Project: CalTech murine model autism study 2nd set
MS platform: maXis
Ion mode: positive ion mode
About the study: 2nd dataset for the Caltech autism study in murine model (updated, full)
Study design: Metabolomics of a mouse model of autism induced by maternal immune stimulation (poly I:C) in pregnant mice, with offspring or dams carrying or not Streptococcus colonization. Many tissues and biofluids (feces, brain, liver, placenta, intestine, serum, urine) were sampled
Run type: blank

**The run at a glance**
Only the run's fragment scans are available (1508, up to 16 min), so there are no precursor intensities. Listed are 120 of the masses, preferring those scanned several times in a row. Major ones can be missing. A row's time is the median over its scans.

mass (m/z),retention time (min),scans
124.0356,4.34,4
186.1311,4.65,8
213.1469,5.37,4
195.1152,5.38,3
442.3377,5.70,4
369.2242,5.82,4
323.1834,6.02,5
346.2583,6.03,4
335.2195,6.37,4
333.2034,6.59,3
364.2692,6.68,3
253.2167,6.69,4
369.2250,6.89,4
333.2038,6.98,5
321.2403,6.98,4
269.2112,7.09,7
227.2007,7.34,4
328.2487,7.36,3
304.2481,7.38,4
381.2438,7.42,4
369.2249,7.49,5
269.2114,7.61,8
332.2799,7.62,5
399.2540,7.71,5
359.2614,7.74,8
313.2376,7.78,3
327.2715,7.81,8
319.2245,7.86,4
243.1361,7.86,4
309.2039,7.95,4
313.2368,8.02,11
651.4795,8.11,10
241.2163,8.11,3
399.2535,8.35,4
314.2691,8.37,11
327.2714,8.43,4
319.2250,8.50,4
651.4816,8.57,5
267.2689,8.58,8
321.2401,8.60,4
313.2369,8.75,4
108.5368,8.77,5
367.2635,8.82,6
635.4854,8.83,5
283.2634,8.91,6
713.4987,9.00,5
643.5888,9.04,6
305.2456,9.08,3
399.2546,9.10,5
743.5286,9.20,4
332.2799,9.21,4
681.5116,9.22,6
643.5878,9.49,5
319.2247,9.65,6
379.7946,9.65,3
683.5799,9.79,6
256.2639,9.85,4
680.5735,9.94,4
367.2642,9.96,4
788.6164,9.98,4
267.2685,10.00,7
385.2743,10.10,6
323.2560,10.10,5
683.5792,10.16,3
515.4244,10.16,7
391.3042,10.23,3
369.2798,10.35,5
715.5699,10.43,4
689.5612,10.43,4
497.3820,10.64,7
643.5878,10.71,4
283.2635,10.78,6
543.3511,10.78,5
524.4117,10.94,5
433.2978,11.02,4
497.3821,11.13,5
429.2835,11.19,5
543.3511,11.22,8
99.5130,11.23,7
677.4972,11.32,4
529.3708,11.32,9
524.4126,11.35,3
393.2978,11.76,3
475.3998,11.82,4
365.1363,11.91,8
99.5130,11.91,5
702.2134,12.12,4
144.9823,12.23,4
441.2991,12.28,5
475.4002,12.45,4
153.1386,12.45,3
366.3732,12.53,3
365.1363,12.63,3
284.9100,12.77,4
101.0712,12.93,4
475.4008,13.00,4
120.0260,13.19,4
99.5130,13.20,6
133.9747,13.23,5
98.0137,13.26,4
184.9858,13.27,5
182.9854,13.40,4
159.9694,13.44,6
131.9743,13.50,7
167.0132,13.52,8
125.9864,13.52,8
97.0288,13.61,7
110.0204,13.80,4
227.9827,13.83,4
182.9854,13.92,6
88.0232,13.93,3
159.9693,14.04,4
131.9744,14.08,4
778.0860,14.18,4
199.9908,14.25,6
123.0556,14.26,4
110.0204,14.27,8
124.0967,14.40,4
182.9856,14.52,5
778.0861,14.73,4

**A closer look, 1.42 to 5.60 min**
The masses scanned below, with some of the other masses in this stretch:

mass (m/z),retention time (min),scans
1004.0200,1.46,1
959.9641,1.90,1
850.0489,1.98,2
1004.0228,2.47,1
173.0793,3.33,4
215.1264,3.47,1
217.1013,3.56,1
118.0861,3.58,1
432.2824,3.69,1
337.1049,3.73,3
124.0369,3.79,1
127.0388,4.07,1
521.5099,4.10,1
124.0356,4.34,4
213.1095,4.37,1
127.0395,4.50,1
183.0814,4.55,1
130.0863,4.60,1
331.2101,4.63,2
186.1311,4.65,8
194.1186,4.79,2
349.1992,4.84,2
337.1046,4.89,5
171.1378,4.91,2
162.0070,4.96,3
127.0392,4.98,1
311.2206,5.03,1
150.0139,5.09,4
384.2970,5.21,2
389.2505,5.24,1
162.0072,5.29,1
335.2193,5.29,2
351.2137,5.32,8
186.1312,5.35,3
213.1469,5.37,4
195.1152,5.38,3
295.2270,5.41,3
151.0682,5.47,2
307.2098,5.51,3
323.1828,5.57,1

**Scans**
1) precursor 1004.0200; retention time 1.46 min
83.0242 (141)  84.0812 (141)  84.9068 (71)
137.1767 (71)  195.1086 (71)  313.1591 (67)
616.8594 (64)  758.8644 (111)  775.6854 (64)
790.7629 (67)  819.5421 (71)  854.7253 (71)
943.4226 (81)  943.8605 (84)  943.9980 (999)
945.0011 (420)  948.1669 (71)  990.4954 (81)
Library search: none. Formula: undetermined. Neutral losses: C2H4O2 to 943.9980. Low-mass fragments fit 84.0812 C5H10N+, 83.0242 C3H3N2O+.

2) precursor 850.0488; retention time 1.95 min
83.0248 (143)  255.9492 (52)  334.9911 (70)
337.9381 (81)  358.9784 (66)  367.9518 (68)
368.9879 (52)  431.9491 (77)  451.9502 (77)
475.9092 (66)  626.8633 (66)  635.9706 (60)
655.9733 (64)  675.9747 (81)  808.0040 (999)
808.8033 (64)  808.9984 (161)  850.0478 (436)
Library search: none. Formula: undetermined. Neutral losses: C3H6 to 808.0040. Low-mass fragments fit 83.0248 C3H3N2O+.

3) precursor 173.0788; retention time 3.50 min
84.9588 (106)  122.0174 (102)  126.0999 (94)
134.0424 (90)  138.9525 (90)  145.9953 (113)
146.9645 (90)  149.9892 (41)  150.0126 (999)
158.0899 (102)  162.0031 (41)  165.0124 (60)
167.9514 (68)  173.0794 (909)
Ion formula probably C6H14NaO4+. The call may need more than this one scan. Much of the strong signal is not assigned to this ion.

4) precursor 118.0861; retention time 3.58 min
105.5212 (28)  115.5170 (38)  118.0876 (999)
Ion formula probably C5H12NO2+. A better scan would help confirm this.

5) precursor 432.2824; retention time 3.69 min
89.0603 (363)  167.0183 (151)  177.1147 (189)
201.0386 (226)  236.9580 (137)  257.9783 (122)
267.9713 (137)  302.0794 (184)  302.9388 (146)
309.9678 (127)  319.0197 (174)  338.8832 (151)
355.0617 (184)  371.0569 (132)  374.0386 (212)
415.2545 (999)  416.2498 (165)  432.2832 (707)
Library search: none. Formula: undetermined. Neutral losses: NH3 to 415.2545. Low-mass fragments fit 89.0603 C4H9O2+.

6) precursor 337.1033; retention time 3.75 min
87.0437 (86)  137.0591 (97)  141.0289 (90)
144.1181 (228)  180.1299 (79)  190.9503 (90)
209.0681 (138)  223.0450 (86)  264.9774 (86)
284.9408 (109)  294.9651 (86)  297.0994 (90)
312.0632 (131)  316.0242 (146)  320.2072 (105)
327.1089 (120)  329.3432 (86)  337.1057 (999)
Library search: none. Formula: undetermined. Low-mass fragments fit 141.0289 C5H5N2O3+, 87.0437 C4H7O2+.

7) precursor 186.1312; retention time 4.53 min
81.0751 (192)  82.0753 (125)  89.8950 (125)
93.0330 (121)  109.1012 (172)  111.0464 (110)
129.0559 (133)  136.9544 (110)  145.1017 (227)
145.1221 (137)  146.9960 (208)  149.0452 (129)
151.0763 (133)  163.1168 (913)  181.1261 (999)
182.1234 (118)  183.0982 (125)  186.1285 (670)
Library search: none. Formula: undetermined. Low-mass fragments fit 109.1012 C8H13+.

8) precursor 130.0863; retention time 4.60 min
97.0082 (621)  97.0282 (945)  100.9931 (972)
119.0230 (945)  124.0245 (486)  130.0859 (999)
Composition C6H12NO2+; not identified further.

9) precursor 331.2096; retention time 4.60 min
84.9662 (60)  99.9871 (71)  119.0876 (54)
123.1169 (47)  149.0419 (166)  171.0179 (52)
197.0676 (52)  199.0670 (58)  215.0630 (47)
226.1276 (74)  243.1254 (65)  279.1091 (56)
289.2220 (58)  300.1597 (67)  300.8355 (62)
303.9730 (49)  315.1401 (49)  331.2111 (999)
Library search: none. Formula: undetermined. Low-mass fragments fit 123.1169 C9H15+.

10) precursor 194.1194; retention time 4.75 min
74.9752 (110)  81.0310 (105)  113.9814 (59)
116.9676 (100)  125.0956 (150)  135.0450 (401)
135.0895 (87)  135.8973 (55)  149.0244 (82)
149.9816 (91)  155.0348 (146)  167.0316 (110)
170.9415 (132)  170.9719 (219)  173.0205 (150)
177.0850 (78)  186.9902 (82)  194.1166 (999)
Ion formula probably C11H16NO2+. A better scan would help confirm this.

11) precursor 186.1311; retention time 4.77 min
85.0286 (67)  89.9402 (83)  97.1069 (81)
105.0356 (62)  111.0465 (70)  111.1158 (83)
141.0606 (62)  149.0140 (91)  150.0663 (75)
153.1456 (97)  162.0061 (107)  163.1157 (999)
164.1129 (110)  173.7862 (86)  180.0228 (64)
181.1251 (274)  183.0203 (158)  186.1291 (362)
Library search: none. Formula: undetermined. Low-mass fragments fit 111.1158 C8H15+.

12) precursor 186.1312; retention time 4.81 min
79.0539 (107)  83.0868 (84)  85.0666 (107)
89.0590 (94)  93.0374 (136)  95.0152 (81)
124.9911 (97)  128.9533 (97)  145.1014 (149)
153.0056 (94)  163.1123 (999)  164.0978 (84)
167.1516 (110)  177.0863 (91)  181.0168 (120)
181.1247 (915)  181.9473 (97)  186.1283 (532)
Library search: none. Formula: undetermined. Low-mass fragments fit 83.0868 C6H11+.

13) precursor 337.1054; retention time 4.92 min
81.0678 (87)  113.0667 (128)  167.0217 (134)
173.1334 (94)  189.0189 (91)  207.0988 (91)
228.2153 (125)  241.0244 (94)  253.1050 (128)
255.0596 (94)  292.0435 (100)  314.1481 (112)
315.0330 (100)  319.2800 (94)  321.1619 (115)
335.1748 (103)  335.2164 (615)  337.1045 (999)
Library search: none. Formula: undetermined.

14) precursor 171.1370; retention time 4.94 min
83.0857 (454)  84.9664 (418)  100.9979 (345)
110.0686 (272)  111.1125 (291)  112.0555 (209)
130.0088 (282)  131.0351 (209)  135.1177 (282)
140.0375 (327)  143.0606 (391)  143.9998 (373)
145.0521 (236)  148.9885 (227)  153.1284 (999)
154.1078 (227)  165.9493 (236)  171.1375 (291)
Ion formula probably C10H19O2+.

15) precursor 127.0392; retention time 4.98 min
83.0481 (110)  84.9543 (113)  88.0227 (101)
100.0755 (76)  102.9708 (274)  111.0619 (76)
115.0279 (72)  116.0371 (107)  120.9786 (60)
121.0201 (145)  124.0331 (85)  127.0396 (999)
Ion formula probably C6H7O3+.

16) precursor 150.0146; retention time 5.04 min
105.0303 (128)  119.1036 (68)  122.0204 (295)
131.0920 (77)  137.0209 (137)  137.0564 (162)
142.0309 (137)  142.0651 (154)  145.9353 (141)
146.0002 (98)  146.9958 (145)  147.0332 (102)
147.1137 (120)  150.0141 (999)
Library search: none. Formula: undetermined. Neutral losses: CO to 122.0204.

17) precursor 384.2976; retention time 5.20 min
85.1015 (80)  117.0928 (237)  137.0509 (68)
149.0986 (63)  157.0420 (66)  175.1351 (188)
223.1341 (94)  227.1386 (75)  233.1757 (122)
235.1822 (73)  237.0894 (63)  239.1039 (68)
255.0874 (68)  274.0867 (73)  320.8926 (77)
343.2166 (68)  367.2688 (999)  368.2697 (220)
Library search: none. Formula: undetermined. Low-mass fragments fit 85.1015 C6H13+.

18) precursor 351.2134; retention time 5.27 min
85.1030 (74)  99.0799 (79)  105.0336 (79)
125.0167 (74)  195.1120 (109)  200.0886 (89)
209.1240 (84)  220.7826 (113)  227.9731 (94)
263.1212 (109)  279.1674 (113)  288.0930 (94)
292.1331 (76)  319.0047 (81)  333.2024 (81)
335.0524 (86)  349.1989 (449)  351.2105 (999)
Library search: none. Ranked ion formulas (unconfirmed): C15H31N2O7+ 0.18. Neutral losses: H2O to 333.2024.

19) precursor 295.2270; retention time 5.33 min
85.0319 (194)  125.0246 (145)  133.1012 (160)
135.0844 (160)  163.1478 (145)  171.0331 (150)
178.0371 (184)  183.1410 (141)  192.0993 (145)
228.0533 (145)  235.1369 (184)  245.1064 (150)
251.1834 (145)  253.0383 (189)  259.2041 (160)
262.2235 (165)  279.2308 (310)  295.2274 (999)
Ion formula probably C18H31O3+. Much of the strong signal is not assigned to this ion.

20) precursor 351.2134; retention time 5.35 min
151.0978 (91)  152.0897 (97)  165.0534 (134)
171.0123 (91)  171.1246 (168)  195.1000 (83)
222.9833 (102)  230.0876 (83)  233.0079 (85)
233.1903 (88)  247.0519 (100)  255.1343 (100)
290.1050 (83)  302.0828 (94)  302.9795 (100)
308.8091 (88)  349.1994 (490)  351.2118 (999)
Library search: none. Formula: undetermined.

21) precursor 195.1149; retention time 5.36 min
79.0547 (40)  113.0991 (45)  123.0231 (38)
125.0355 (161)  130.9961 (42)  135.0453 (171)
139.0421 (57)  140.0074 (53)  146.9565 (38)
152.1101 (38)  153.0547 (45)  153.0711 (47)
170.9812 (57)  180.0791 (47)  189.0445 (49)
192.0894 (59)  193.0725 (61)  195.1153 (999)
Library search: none. Formula: undetermined. Neutral losses: HNCO to 152.1101. Low-mass fragments fit 79.0547 C6H7+.

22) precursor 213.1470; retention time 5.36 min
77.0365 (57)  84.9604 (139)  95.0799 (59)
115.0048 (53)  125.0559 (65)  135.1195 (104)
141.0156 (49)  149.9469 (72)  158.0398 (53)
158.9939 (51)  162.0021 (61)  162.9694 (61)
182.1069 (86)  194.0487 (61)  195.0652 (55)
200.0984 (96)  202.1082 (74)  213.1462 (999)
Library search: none. Formula: undetermined.

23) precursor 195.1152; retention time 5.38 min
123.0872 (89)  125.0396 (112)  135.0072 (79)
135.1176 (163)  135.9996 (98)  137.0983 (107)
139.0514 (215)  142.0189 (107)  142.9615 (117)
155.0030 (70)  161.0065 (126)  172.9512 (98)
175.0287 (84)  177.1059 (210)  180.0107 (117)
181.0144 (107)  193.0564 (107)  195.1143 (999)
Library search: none. Formula: undetermined.

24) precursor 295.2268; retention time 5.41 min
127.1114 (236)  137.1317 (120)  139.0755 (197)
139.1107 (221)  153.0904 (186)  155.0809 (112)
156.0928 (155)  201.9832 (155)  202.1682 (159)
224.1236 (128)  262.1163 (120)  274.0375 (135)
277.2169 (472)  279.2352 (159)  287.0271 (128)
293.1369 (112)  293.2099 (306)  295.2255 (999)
Composition C18H31O3+; not identified further.

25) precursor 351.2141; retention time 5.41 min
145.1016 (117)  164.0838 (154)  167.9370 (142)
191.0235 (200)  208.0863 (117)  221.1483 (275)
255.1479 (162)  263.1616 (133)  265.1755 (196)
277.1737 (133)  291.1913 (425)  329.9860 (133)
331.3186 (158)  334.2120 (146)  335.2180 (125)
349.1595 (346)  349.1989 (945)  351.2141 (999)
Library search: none. Formula: undetermined. Neutral losses: C2H4O2 to 291.1913. Low-mass fragments fit 145.1016 C11H13+.

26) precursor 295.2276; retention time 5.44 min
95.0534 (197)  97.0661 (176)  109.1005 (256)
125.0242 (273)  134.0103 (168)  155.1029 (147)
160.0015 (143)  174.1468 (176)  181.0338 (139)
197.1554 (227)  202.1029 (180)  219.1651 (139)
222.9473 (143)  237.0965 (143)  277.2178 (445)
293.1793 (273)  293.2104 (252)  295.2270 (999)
Composition C18H31O3+; not identified further.

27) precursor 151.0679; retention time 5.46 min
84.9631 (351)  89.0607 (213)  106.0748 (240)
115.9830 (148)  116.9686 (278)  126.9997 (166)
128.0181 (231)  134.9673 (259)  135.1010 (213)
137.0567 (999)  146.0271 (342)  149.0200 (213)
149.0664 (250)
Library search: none. Formula: undetermined. Low-mass fragments fit 89.0607 C4H9O2+.

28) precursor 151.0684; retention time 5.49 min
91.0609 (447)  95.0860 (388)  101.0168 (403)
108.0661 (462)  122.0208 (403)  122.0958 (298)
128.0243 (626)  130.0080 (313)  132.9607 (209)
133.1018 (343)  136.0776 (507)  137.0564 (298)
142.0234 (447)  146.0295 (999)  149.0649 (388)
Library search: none. Formula: undetermined.

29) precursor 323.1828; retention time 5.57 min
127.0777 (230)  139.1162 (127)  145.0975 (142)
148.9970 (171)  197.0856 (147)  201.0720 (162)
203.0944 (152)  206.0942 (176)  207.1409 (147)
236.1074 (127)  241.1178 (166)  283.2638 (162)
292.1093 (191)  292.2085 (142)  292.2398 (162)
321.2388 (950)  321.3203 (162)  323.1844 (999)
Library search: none. Formula: undetermined.

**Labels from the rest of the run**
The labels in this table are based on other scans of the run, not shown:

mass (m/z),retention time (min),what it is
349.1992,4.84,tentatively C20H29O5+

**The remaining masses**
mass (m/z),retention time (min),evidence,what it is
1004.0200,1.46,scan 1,unlabelled
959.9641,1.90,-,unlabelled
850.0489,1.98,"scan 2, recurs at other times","unlabelled (perhaps background, or a peak's tail)"
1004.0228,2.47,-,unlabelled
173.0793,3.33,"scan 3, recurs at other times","tentatively C6H14NaO4+ (the spectrum may be mixed) (perhaps background, or a peak's tail)"
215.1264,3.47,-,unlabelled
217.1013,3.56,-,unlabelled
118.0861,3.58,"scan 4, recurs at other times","tentatively C5H12NO2+ (perhaps background, or a peak's tail)"
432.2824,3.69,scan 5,unlabelled
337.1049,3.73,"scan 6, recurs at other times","unlabelled (perhaps background, or a peak's tail)"
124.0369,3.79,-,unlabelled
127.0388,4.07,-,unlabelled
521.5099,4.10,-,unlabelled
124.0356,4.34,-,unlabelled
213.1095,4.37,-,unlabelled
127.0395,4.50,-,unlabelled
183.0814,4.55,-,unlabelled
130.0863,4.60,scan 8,probably C6H12NO2+
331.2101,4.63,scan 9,unlabelled
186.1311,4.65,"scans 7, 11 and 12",unlabelled
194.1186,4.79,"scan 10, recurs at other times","tentatively C11H16NO2+ (perhaps background, or a peak's tail)"
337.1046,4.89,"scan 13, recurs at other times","unlabelled (perhaps background, or a peak's tail)"
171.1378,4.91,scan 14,tentatively C10H19O2+
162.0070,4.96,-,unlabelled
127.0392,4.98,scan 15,tentatively C6H7O3+
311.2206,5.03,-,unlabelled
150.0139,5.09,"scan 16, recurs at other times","unlabelled (perhaps background, or a peak's tail)"
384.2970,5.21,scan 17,unlabelled
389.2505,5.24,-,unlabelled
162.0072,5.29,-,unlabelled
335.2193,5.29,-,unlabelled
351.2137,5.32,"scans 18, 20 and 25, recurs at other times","unlabelled (perhaps background, or a peak's tail)"
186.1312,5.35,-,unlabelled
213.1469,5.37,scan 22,unlabelled
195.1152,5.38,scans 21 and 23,unlabelled
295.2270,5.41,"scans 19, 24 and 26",tentatively C18H31O3+ (the spectrum may be mixed)
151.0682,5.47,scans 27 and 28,unlabelled
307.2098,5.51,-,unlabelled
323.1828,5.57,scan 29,unlabelled